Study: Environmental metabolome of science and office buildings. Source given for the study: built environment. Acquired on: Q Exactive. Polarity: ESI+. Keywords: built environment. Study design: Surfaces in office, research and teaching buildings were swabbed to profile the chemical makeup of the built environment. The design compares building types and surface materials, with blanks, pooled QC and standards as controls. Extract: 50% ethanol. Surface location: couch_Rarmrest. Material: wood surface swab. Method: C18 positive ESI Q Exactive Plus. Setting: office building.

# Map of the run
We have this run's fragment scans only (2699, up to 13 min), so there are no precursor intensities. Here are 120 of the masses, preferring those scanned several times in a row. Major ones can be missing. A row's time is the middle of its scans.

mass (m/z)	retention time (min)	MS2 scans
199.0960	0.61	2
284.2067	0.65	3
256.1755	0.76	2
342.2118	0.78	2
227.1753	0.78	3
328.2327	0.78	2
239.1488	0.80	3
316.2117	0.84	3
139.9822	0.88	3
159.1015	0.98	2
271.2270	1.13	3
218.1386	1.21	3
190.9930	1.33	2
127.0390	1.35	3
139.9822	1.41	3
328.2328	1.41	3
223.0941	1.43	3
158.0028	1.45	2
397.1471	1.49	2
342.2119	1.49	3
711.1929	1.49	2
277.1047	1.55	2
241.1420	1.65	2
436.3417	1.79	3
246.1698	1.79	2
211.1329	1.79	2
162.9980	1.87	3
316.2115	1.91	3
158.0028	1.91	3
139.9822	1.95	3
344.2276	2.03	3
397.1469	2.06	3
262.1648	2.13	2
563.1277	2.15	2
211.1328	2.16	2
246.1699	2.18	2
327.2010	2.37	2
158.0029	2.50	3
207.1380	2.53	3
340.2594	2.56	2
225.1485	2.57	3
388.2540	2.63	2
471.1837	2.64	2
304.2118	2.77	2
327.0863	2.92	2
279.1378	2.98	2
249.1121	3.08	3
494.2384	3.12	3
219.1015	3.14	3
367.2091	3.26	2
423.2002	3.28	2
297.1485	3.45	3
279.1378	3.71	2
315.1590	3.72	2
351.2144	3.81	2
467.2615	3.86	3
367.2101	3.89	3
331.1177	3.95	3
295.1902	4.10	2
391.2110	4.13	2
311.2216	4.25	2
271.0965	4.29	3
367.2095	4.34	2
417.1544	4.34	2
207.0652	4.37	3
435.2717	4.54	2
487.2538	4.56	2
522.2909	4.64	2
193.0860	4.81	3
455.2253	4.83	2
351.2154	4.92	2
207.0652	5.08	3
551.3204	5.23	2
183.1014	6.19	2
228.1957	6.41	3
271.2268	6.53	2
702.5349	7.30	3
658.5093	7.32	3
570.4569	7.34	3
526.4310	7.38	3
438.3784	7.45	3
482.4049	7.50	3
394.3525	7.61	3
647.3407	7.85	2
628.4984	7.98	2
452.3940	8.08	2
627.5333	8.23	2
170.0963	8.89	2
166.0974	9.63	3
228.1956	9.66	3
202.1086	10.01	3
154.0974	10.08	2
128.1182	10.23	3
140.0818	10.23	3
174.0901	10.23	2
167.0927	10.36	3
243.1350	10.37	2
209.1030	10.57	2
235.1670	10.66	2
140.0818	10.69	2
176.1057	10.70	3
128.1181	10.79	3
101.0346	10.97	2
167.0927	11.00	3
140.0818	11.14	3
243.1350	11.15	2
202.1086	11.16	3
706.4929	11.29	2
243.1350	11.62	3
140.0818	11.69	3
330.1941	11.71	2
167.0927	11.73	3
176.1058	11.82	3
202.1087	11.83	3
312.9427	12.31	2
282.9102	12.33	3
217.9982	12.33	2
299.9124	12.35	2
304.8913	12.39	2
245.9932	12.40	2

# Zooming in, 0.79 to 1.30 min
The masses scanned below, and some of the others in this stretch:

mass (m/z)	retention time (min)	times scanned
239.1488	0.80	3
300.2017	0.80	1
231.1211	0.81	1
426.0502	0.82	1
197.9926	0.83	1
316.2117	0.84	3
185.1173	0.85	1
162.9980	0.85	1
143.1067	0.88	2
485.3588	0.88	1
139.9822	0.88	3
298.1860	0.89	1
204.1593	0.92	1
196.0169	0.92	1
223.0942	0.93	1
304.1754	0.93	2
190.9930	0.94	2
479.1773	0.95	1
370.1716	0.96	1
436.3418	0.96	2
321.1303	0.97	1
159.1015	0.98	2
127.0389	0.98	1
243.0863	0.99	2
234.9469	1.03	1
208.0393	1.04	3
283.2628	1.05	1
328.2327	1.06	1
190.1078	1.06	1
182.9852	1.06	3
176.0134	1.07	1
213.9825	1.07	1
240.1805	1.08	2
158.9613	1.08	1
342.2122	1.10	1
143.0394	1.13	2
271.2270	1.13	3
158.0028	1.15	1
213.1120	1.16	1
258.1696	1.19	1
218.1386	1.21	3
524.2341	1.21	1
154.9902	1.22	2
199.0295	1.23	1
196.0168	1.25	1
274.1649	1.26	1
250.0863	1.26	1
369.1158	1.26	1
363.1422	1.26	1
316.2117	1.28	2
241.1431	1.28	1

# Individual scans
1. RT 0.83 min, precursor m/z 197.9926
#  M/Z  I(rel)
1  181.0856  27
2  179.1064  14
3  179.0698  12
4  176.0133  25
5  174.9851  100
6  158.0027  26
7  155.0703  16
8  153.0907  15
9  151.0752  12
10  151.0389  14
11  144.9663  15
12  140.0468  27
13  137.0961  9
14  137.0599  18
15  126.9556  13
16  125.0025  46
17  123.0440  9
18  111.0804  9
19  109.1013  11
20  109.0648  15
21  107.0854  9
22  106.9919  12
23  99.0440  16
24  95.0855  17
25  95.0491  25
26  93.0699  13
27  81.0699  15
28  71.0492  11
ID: No confident match or formula.

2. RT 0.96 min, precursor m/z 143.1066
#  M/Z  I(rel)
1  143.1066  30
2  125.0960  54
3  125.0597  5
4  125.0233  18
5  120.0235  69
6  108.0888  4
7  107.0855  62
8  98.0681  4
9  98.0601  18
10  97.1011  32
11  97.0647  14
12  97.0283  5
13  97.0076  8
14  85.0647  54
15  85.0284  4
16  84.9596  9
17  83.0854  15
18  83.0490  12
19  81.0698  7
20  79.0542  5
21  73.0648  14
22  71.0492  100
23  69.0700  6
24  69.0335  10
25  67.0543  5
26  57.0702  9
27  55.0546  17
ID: Composition C8H15O2+; not identified further. Possibly formed in the source.
Peaks: 55.0546: C4H7+ (loss of C4H8O2); 57.0702: C4H9+ (loss of C4H6O2); 67.0543: C5H7+ (loss of C3H8O2); 69.0335: C4H5O+ (loss of C4H10O); 69.0700: C5H9+ (loss of C3H6O2); 71.0492: C4H7O+ (loss of C4H8O); 73.0648: C4H9O+ (loss of C4H6O); 79.0542: C6H7+; 81.0698: C6H9+ (loss of C2H6O2); 83.0490: C5H7O+ (loss of C3H8O); 83.0854: C6H11+ (loss of C2H4O2); 85.0284: C4H5O2+ (loss of C4H10); 85.0647: C5H9O+ (loss of C3H6O); 97.0647: C6H9O+ (loss of C2H6O); 97.1011: C7H13+ (loss of CH2O2); 107.0855: C8H11+ (loss of 2 H2O); 125.0960: C8H13O+ (loss of H2O); 143.1066: C8H15O2+ precursor

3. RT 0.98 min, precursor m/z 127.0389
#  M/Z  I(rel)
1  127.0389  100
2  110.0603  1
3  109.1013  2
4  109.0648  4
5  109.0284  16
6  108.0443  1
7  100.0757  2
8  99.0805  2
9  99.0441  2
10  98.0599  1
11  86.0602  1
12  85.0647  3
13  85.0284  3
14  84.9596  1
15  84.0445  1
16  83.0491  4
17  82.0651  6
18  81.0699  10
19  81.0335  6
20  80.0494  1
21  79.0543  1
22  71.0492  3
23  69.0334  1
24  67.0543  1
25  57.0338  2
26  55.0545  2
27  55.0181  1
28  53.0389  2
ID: Composition C6H7O3+; not identified further.
Peaks: 53.0389: C4H5+ (loss of C2H2O3); 55.0181: C3H3O+ (loss of C3H4O2); 55.0545: C4H7+ (loss of C2O3); 57.0338: C3H5O+ (loss of C3H2O2); 69.0334: C4H5O+ (loss of C2H2O2); 71.0492: C4H7O+ (loss of C2O2); 81.0335: C5H5O+ (loss of CH2O2); 83.0491: C5H7O+ (loss of CO2); 85.0284: C4H5O2+ (loss of C2H2O); 99.0441: C5H7O2+ (loss of CO); 109.0284: C6H5O2+ (loss of H2O); 127.0389: C6H7O3+ precursor

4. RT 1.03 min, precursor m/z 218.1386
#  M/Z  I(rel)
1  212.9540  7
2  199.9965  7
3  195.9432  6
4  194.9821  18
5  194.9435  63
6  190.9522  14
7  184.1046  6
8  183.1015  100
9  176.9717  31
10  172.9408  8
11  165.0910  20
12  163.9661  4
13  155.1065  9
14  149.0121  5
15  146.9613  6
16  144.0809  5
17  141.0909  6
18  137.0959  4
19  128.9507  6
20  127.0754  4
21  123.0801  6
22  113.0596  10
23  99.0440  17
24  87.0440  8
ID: Ion C10H20NO4+, likely [M+NH4]+ of C10H16O4; structure open.
Peaks: 87.0440: C4H7O2+; 99.0440: C5H7O2+; 113.0596: C6H9O2+; 123.0801: C8H11O+; 127.0754: C7H11O2+ (loss of C3H9NO2); 137.0959: C9H13O+; 141.0909: C8H13O2+ (loss of C2H7NO2); 155.1065: C9H15O2+ (loss of CH5NO2); 165.0910: C10H13O2+ (loss of 2 H2O + NH3); 183.1015: C10H15O3+ (loss of H2O + NH3)

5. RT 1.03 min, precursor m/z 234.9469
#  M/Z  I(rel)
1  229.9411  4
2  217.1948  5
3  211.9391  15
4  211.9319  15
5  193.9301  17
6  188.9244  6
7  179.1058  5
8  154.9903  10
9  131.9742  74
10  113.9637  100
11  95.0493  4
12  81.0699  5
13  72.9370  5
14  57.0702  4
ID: Reads as iron adduct ion (FeC4H7N2O4S+).

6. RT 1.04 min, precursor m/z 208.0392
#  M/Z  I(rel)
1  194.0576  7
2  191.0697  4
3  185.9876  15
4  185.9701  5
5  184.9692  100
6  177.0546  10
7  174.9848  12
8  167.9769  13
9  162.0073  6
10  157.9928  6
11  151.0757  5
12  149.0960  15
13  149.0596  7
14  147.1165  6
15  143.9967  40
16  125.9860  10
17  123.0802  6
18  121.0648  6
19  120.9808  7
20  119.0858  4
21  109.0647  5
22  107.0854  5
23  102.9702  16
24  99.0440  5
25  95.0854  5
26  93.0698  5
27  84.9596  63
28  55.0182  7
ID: Fragments with one fitting formula: 55.0182 C3H3O+.

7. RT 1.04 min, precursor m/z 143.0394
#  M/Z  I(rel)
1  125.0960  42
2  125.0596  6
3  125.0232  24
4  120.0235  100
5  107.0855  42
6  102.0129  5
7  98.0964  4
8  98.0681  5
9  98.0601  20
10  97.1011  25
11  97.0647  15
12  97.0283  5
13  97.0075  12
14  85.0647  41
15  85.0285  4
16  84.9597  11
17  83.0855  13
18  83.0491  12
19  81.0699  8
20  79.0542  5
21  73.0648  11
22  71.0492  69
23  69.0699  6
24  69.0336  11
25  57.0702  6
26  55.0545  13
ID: Fragments with one fitting formula: 98.0601 C5H8NO+, 97.0647 C6H9O+, 83.0491 C5H7O+, 81.0699 C6H9+, 71.0492 C4H7O+, 69.0699 C5H9+, 69.0336 C4H5O+.

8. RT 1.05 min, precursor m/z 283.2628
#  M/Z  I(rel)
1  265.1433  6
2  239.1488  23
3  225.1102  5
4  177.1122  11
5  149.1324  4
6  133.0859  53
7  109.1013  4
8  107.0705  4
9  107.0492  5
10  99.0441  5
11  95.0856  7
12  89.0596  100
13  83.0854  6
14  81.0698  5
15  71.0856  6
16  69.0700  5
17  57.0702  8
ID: Composition C18H35O2+; not identified further.
Peaks: 57.0702: C4H9+; 69.0700: C5H9+; 71.0856: C5H11+; 81.0698: C6H9+; 83.0854: C6H11+; 95.0856: C7H11+; 99.0441: C5H7O2+; 109.1013: C8H13+; 149.1324: C11H17+

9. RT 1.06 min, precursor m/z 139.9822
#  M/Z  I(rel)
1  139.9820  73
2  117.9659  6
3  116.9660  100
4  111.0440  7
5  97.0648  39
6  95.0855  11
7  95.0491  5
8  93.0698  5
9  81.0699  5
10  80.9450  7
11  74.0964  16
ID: Unassigned.

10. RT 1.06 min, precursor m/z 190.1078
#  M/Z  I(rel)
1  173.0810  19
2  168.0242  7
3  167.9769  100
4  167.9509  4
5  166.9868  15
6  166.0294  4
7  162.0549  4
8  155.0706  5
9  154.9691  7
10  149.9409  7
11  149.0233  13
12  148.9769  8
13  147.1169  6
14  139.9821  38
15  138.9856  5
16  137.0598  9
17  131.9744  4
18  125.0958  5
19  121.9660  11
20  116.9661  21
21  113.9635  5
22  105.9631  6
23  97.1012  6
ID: Ion C8H16NO4+, likely [M+NH4]+ of C8H12O4; structure open. Much of the strong signal is not assigned to this ion.

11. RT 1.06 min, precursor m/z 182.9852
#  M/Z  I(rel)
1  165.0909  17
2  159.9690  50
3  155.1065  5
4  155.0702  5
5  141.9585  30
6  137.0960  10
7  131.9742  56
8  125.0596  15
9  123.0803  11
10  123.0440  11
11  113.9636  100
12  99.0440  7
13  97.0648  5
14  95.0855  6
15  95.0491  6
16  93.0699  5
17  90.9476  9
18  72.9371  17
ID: Reads as iron adduct ion (FeC5H7N2O2+). A better scan would help confirm this.

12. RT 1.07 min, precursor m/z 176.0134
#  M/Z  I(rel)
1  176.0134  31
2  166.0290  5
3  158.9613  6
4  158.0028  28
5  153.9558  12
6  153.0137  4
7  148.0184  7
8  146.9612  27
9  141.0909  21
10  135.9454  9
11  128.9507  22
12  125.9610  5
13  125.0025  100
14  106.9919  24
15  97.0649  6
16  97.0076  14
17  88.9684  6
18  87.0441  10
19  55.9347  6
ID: Mass differences fit H2O to 158.0028.

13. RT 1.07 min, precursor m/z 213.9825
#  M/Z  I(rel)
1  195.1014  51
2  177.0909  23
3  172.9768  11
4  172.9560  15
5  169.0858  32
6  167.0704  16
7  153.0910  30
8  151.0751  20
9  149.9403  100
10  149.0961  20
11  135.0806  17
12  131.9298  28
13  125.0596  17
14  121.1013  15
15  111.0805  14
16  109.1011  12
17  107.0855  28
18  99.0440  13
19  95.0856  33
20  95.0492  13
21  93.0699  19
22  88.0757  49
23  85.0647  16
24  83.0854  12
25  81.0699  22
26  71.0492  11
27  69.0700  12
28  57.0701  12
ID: Unassigned.

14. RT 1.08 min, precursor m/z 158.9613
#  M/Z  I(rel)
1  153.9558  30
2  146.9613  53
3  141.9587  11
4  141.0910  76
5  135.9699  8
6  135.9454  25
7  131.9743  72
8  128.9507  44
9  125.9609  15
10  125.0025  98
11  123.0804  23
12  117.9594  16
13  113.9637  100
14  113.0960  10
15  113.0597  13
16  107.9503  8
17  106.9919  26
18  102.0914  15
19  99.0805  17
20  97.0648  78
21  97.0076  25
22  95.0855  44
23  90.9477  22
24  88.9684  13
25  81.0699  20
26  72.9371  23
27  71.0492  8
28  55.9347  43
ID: Reads as iron adduct ion (FeC3H5NO3+).

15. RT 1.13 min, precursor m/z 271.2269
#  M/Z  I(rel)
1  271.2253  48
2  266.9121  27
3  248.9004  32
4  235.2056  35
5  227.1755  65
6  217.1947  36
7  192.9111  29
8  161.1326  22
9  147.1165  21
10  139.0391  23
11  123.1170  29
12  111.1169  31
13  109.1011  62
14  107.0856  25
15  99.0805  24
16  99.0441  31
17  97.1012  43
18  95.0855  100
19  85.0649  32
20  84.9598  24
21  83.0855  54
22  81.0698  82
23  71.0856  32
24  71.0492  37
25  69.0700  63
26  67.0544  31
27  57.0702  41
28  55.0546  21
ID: Ion C16H31O3+, likely [M+H]+ of C16H30O3; structure open.
Peaks: 55.0546: C4H7+; 57.0702: C4H9+; 67.0544: C5H7+; 69.0700: C5H9+; 71.0492: C4H7O+; 71.0856: C5H11+; 81.0698: C6H9+; 83.0855: C6H11+; 85.0649: C5H9O+; 95.0855: C7H11+; 97.1012: C7H13+; 99.0441: C5H7O2+; 99.0805: C6H11O+; 107.0856: C8H11+; 109.1011: C8H13+; 111.1169: C8H15+; 123.1170: C9H15+; 147.1165: C11H15+; 217.1947: C16H25+ (loss of 3 H2O); 235.2056: C16H27O+ (loss of 2 H2O); 271.2253: C16H31O3+ precursor

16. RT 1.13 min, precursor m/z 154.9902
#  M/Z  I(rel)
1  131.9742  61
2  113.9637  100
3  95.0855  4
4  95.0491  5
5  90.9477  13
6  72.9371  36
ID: Likely inorganic or metal-containing ion.

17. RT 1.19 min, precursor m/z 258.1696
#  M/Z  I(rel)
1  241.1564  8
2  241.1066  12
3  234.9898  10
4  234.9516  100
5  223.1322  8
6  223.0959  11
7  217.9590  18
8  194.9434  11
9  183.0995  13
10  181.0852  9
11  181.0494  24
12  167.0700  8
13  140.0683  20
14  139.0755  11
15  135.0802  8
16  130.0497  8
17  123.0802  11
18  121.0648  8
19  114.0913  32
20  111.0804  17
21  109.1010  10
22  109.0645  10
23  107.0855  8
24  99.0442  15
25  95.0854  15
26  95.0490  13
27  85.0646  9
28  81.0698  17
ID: Best ion formula, uncertain: C13H24NO4+.

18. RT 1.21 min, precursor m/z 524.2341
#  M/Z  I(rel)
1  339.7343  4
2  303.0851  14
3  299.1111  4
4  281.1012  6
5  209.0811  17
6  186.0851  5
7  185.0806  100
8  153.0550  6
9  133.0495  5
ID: Ion C22H38NO13+, likely [M+NH4]+ of C22H34O13; structure open.
Peaks: 133.0495: C5H9O4+; 153.0550: C8H9O3+; 185.0806: C9H13O4+; 209.0811: C11H13O4+; 281.1012: C14H17O6+

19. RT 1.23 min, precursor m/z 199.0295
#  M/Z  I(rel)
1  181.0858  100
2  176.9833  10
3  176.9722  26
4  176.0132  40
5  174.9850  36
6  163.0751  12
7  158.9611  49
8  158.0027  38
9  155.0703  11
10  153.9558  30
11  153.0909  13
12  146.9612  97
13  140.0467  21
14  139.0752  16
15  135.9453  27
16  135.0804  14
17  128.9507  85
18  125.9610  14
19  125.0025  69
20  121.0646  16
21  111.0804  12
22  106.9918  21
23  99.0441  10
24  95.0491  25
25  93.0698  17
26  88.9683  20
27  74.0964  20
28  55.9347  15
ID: Fragments with one fitting formula: 121.0646 C8H9O+.

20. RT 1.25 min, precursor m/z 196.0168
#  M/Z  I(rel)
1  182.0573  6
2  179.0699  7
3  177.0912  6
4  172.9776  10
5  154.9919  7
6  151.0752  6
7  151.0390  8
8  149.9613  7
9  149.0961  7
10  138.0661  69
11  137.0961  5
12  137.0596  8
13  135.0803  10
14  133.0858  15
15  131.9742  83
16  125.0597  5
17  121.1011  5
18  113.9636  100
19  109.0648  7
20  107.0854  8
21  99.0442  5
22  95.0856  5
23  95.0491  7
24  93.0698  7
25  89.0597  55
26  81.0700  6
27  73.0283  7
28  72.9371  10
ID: Reads as iron adduct ion (FeC6H10N3O+).

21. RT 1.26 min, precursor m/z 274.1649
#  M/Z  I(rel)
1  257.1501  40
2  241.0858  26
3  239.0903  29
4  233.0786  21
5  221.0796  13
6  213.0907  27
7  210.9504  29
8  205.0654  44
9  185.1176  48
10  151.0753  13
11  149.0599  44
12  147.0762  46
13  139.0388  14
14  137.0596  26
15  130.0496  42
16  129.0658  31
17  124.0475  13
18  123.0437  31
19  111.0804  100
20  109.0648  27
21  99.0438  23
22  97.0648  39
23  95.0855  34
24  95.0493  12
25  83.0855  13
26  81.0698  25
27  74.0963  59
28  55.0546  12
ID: Best ion formula, uncertain: C13H24NO5+. A better scan would help confirm this.
Peaks: 55.0546: C4H7+; 81.0698: C6H9+; 83.0855: C6H11+; 95.0493: C6H7O+; 95.0855: C7H11+; 97.0648: C6H9O+; 99.0438: C5H7O2+; 109.0648: C7H9O+; 111.0804: C7H11O+; 123.0437: C7H7O2+; 137.0596: C8H9O2+; 139.0388: C7H7O3+; 149.0599: C9H9O2+; 185.1176: C10H17O3+ (loss of C3H7NO2)

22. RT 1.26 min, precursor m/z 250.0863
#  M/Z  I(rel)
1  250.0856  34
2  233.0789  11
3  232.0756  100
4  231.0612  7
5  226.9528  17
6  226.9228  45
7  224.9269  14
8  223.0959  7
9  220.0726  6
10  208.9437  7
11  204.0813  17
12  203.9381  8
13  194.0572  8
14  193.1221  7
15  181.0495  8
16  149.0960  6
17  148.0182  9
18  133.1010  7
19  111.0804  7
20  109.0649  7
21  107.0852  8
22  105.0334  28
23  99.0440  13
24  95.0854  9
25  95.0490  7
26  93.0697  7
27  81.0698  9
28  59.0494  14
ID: Ion C16H12NO2+, likely [M+H]+ of C16H11NO2; structure open.
Peaks: 95.0490: C6H7O+; 105.0334: C7H5O+; 204.0813: C15H10N+ (loss of CH2O2); 232.0756: C16H10NO+ (loss of H2O); 250.0856: C16H12NO2+ precursor

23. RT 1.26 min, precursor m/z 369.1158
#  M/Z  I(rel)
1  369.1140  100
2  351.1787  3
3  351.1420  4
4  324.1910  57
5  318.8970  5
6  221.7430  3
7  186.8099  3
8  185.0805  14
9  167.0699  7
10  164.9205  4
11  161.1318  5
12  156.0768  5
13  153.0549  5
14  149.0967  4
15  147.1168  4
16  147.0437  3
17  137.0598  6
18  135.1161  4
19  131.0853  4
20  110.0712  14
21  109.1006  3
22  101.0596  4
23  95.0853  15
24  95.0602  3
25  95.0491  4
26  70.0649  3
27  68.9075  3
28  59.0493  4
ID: Best ion formula, uncertain: C15H22NaO9+. A better scan would help confirm this.

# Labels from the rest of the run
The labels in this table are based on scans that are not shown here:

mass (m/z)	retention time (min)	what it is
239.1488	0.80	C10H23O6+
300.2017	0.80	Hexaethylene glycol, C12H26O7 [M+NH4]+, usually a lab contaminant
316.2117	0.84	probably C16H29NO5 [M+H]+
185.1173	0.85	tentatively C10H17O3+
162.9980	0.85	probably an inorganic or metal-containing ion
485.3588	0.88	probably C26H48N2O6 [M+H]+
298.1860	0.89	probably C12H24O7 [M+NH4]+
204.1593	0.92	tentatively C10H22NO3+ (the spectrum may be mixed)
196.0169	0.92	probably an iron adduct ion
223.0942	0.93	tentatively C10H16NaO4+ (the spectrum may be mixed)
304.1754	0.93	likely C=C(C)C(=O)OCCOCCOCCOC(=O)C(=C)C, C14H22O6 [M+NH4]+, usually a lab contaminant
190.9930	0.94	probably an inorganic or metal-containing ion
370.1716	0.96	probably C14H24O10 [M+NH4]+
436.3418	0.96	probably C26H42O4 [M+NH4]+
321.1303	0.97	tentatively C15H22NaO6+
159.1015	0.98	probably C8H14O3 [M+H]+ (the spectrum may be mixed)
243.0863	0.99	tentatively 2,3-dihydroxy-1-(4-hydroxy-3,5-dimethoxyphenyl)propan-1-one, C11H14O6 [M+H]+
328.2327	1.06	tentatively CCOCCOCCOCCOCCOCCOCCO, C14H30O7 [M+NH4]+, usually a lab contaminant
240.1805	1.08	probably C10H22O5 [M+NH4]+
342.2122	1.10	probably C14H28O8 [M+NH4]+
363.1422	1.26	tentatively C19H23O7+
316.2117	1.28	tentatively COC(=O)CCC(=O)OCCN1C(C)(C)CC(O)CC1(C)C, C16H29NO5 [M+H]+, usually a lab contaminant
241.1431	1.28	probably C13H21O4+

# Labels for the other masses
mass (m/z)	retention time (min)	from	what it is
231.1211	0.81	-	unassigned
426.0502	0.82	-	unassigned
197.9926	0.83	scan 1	unassigned
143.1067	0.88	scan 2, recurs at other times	C8H15O2+ (perhaps background, or a peak's tail)
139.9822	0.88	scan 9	unassigned
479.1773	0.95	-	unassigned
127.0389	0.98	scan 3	C6H7O3+
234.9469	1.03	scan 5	probably an iron adduct ion
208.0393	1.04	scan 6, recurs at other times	unassigned (perhaps background, or a peak's tail)
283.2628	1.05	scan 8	C18H35O2+
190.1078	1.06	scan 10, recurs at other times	probably C8H12O4 [M+NH4]+ (the spectrum may be mixed) (perhaps background, or a peak's tail)
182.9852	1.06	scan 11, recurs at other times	probably an iron adduct ion (perhaps background, or a peak's tail)
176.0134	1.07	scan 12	unassigned
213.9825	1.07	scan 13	unassigned
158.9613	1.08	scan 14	probably an iron adduct ion
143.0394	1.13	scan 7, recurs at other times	unassigned (perhaps background, or a peak's tail)
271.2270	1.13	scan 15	probably C16H30O3 [M+H]+
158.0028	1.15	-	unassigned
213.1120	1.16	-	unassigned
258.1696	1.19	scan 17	tentatively C13H24NO4+
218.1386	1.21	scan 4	probably C10H16O4 [M+NH4]+
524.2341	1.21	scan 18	probably C22H34O13 [M+NH4]+
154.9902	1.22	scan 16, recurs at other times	probably an inorganic or metal-containing ion (perhaps background, or a peak's tail)
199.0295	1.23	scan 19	unassigned
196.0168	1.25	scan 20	probably an iron adduct ion
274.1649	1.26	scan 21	tentatively C13H24NO5+
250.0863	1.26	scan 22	probably C16H11NO2 [M+H]+
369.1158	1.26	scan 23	tentatively C15H22NaO9+